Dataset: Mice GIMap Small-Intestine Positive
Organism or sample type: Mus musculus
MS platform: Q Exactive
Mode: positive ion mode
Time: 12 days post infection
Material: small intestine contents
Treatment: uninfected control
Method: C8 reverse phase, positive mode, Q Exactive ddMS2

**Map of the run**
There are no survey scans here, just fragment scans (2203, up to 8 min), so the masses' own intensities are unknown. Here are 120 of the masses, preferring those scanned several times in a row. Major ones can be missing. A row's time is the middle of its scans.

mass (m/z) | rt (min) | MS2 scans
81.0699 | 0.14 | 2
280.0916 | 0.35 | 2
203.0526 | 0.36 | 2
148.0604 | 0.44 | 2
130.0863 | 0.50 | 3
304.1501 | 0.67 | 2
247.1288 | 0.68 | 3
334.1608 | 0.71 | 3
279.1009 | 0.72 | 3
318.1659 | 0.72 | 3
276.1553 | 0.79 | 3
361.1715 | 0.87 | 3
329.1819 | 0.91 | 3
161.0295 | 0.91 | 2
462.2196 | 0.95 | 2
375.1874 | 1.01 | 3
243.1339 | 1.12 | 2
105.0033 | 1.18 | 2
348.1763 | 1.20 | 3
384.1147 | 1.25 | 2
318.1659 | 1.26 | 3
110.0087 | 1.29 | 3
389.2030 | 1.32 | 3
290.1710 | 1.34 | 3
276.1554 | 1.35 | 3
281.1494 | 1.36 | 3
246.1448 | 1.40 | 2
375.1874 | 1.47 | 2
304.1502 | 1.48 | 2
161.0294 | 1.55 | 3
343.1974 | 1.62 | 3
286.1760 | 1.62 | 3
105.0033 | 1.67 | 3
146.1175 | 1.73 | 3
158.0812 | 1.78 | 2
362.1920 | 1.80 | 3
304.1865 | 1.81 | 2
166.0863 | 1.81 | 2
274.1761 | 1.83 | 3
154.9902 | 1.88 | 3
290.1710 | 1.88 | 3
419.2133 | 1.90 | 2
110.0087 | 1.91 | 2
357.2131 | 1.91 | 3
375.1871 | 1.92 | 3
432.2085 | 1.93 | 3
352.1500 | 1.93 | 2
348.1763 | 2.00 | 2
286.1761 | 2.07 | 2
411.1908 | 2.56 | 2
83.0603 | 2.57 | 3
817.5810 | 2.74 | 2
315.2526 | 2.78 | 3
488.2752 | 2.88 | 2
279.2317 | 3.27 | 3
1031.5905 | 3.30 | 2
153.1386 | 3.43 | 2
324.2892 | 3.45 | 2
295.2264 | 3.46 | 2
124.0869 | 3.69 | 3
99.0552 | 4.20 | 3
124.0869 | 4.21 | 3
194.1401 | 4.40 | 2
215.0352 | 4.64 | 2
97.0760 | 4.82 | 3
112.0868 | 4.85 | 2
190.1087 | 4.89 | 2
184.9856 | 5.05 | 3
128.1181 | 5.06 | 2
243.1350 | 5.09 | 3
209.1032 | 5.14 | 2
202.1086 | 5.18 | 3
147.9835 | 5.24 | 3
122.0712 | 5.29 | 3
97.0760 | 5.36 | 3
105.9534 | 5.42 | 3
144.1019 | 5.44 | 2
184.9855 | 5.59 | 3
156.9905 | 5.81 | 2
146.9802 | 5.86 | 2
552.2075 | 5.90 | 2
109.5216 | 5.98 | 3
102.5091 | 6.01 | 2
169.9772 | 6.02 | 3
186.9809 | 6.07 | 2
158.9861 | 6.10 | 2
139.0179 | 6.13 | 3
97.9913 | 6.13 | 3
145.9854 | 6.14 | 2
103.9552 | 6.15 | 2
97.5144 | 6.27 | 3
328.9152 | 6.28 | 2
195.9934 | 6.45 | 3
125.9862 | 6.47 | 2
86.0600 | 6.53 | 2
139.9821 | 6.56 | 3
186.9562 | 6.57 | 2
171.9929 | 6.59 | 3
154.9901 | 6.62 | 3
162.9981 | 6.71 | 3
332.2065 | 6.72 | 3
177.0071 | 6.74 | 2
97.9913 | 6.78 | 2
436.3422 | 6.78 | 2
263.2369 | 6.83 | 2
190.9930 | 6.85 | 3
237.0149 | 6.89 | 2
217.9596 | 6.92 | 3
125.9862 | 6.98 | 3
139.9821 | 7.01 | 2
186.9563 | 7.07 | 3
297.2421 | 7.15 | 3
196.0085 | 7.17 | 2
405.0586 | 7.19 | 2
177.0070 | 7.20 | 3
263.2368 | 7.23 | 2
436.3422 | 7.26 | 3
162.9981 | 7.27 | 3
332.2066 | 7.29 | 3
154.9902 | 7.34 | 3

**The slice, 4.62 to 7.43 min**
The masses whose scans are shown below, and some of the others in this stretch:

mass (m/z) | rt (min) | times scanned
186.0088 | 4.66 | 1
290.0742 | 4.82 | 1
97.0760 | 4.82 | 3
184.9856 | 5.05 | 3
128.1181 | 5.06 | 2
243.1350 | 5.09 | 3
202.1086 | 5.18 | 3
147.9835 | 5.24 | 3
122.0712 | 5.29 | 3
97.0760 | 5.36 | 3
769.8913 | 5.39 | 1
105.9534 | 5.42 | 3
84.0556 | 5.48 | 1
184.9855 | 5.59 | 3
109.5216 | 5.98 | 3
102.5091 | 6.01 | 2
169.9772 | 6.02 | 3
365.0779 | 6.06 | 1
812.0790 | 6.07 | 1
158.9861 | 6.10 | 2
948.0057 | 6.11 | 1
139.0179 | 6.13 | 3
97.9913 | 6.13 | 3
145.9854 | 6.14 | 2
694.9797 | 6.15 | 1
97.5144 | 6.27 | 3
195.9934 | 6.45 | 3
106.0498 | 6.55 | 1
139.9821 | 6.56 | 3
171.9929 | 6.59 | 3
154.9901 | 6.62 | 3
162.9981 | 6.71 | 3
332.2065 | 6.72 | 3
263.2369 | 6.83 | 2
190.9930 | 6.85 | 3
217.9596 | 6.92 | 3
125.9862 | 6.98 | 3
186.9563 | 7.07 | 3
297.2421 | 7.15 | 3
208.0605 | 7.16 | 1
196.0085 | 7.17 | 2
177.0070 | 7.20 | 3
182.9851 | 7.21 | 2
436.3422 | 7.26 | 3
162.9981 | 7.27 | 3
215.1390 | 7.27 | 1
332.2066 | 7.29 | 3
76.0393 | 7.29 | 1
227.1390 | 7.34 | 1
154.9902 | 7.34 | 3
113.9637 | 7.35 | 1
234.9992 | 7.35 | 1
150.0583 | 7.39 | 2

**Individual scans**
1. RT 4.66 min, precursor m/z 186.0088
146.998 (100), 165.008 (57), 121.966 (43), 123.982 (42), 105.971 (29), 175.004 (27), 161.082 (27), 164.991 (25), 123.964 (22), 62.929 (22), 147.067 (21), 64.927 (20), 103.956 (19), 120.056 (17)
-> Unknown.

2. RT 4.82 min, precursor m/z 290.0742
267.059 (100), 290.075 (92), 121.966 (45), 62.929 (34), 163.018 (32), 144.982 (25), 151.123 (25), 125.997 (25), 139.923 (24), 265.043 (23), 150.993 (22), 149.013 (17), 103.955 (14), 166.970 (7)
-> Not annotated.

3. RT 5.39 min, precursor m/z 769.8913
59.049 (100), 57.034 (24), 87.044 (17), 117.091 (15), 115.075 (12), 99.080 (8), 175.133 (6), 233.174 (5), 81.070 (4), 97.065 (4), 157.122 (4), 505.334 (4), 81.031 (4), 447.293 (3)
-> Fragments with one fitting formula: 117.091 C6H13O2+, 115.075 C6H11O2+, 99.080 C6H11O+, 87.044 C4H7O2+, 59.049 C3H7O+, 57.034 C3H5O+.

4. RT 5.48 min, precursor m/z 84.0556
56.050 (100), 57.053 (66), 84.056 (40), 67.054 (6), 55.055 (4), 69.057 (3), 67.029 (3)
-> Best ion formula, uncertain: C3H6N3+. This spectrum alone may not be enough to confirm it.

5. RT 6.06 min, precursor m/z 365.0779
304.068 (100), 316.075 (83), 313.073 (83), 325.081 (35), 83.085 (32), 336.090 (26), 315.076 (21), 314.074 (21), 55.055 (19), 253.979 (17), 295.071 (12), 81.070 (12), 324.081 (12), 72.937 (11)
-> Fragments with one fitting formula: 83.085 C6H11+, 81.070 C6H9+, 55.055 C4H7+.

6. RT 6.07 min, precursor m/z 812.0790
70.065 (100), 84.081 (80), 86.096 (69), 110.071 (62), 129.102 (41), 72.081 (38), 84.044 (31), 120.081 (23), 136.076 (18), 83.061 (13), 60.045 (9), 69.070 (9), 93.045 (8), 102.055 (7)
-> Fragments with one fitting formula: 136.076 C8H10NO+, 129.102 C6H13N2O+, 120.081 C8H10N+, 110.071 C5H8N3+, 102.055 C4H8NO2+, 93.045 C5H5N2+, 86.096 C5H12N+, 84.081 C5H10N+, 84.044 C4H6NO+, 83.061 C4H7N2+, 72.081 C4H10N+, 70.065 C4H8N+, 69.070 C5H9+, 60.045 C2H6NO+. Commonly read as 136.076 (tyrosine immonium), 120.081 (phenylalanine immonium), 110.071 (histidine immonium), though other structures fit.

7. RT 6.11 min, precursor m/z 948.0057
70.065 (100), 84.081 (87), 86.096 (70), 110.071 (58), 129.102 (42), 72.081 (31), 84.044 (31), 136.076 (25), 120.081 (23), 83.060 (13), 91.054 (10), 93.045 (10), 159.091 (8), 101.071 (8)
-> Fragments with one fitting formula: 159.091 C10H11N2+, 136.076 C8H10NO+, 129.102 C6H13N2O+, 120.081 C8H10N+, 110.071 C5H8N3+, 101.071 C4H9N2O+, 93.045 C5H5N2+, 91.054 C7H7+, 86.096 C5H12N+, 84.081 C5H10N+, 84.044 C4H6NO+, 83.060 C4H7N2+, 72.081 C4H10N+, 70.065 C4H8N+. Commonly read as 136.076 (tyrosine immonium), 120.081 (phenylalanine immonium), 110.071 (histidine immonium), though other structures fit.

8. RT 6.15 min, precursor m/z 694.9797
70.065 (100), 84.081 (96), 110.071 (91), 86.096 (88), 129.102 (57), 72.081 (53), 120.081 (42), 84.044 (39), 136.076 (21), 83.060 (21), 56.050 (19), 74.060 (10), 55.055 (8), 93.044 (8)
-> Fragments with one fitting formula: 136.076 C8H10NO+, 129.102 C6H13N2O+, 120.081 C8H10N+, 110.071 C5H8N3+, 93.044 C5H5N2+, 86.096 C5H12N+, 84.081 C5H10N+, 84.044 C4H6NO+, 83.060 C4H7N2+, 74.060 C3H8NO+, 72.081 C4H10N+, 70.065 C4H8N+, 56.050 C3H6N+, 55.055 C4H7+. Commonly read as 136.076 (tyrosine immonium), 120.081 (phenylalanine immonium), 110.071 (histidine immonium), though other structures fit.

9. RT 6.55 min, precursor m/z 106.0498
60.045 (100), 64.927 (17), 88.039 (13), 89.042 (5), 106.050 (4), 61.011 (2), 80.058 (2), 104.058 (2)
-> Tentatively SERINE, NC(CO)C(=O)O or a related isomer (C3H7NO3, [M+H]+).
Annotated peaks:
106.050 C3H8NO3+ (precursor)
88.039 C3H6NO2+ (H2O lost)
60.045 C2H6NO+ (CH2O2 lost)
Structure candidates for C3H7NO3 [M+H]+, most likely first:
41% SERINE, NC(CO)C(=O)O
59% something else

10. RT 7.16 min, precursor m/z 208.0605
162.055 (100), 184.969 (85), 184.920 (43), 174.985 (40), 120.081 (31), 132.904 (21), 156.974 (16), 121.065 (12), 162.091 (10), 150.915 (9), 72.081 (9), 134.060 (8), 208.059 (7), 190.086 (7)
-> C10H10NO4+; most likely C10H9NO4 as [M+H]+. No structure assigned. Much of the strong signal is not assigned to this ion.

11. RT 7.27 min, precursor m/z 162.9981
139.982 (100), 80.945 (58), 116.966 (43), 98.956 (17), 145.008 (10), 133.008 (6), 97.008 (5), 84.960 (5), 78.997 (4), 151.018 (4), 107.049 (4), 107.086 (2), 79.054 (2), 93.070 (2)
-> Reads as inorganic or metal-containing ion. A better scan would help confirm this.

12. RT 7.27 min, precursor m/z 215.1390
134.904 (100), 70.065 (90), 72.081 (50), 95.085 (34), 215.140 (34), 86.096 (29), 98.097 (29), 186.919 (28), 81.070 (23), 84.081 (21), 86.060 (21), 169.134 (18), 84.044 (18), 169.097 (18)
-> C10H19N2O3+; most likely C10H18N2O3 as [M+H]+. No structure assigned.
Annotated peaks:
215.140 C10H19N2O3+ (precursor)
169.134 C9H17N2O+ (CH2O2 lost)
169.097 C8H13N2O2+ (C2H6O lost)
98.097 C6H12N+ (C4H7NO3 lost)
95.085 C7H11+ (C3H8N2O3 lost)
86.096 C5H12N+ (C5H7NO3 lost)
86.060 C4H8NO+ (C6H11NO2 lost)
84.081 C5H10N+ (C5H9NO3 lost)
84.044 C4H6NO+ (C6H13NO2 lost)
81.070 C6H9+ (C4H10N2O3 lost)
72.081 C4H10N+ (C6H9NO3 lost)
70.065 C4H8N+ (C6H11NO3 lost)

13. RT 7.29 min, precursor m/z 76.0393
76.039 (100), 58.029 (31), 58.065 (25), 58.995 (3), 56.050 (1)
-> C2H6NO2+; most likely C2H5NO2 as [M+H]+. No structure assigned. Likely class: Carboxylic acids and derivatives.
Annotated peaks:
76.039 C2H6NO2+ (precursor)
58.029 C2H4NO+ (H2O lost)
Structure candidates for C2H5NO2 [M+H]+, most likely first:
39% Glycine, NCC(=O)O
3% 2-hydroxyacetamide, NC(=O)CO
58% something else

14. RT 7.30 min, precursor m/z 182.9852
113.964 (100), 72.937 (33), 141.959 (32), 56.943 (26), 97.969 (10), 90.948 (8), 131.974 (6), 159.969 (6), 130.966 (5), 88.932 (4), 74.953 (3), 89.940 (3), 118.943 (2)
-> Reads as inorganic or metal-containing ion.

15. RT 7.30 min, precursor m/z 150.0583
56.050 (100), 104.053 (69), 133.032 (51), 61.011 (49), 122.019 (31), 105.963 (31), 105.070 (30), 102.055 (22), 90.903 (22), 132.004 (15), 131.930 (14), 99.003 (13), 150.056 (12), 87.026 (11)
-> [M+H]+ of C5H11NO2S, probably Methionine, CSCCC(N)C(=O)O.
Annotated peaks:
133.032 C5H9O2S+ (NH3 lost)
104.053 C4H10NS+ (CH2O2 lost)
102.055 C4H8NO2+ (CH4S lost)
87.026 C4H7S+ (CH5NO2 lost)
61.011 C2H5S+ (C3H7NO2 lost)
56.050 C3H6N+ (C2H6O2S lost)
Structure candidates for C5H11NO2S [M+H]+, most likely first:
89% Methionine, CSCCC(N)C(=O)O
11% something else

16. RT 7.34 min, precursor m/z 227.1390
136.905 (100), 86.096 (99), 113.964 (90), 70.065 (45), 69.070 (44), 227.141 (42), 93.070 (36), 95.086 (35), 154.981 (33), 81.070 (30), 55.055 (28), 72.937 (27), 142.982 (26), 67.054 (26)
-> C11H19N2O3+; most likely C11H18N2O3 as [M+H]+. No structure assigned.
Annotated peaks:
227.141 C11H19N2O3+ (precursor)
95.086 C7H11+ (C4H8N2O3 lost)
93.070 C7H9+ (C4H10N2O3 lost)
86.096 C5H12N+ (C6H7NO3 lost)
81.070 C6H9+ (C5H10N2O3 lost)
70.065 C4H8N+ (C7H11NO3 lost)
69.070 C5H9+ (C6H10N2O3 lost)
67.054 C5H7+ (C6H12N2O3 lost)
55.055 C4H7+ (C7H12N2O3 lost)
Structure candidates for C11H18N2O3 [M+H]+, most likely first:
8% Amobarbital, CCC1(CCC(C)C)C(=O)N=C(O)NC1=O
3% cyclo(2-Hydroxy-Pro-Leu), CC(C)CC1NC(=O)C2(O)CCCN2C1=O
89% something else

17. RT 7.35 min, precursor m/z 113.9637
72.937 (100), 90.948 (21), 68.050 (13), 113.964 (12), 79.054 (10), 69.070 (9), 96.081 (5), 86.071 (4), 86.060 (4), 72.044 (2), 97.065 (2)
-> Likely iron adduct ion: FeC2H4NO+.

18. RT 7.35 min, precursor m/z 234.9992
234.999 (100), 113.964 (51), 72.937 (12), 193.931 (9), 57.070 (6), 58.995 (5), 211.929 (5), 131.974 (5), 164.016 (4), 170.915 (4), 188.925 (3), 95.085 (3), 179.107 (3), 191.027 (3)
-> C10H7N2OS2+; most likely C10H6N2OS2 as [M+H]+. No structure assigned.

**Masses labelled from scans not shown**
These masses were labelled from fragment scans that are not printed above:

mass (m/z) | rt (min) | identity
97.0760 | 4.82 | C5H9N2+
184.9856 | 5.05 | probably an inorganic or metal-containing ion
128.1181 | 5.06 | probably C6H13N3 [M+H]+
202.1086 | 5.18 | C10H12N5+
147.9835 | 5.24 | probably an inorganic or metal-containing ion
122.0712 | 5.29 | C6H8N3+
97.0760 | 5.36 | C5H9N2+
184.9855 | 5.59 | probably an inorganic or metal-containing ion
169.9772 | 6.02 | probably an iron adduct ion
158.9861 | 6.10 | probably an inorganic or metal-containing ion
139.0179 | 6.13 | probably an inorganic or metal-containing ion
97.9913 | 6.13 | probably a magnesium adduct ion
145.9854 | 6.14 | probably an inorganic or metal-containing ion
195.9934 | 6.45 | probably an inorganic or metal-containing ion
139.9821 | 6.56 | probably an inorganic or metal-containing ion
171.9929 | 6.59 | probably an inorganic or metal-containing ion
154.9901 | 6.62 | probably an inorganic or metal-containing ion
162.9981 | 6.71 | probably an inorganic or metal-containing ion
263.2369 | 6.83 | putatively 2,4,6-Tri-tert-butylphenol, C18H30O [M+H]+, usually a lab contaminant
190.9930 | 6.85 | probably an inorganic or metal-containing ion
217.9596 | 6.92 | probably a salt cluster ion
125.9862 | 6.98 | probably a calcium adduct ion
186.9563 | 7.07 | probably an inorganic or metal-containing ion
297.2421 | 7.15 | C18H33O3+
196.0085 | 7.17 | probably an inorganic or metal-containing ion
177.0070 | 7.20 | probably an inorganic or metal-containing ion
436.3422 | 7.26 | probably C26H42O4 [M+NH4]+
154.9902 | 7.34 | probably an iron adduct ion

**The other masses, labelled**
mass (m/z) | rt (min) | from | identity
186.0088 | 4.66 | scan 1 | unknown
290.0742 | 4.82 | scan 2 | unknown
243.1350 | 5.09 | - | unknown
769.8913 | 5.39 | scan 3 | unknown
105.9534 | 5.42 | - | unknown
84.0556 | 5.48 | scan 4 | tentatively C3H6N3+
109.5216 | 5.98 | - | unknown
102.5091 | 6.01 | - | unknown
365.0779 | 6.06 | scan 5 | unknown
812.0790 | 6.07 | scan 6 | unknown
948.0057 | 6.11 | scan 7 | unknown
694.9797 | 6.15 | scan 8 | unknown
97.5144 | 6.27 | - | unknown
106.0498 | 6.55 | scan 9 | tentatively SERINE or an isomer, C3H7NO3 [M+H]+
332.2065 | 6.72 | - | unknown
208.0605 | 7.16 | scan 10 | probably C10H9NO4 [M+H]+ (the spectrum may be mixed)
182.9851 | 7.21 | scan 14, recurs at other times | probably an inorganic or metal-containing ion (perhaps background, or a peak's tail)
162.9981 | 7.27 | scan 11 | probably an inorganic or metal-containing ion
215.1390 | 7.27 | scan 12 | probably C10H18N2O3 [M+H]+
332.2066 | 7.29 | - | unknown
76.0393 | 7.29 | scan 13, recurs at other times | probably C2H5NO2 [M+H]+ (perhaps background, or a peak's tail)
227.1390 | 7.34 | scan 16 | probably C11H18N2O3 [M+H]+
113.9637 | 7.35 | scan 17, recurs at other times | probably an iron adduct ion (perhaps background, or a peak's tail)
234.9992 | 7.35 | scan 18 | probably C10H6N2OS2 [M+H]+
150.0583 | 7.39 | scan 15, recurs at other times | likely Methionine, C5H11NO2S [M+H]+ (perhaps background, or a peak's tail)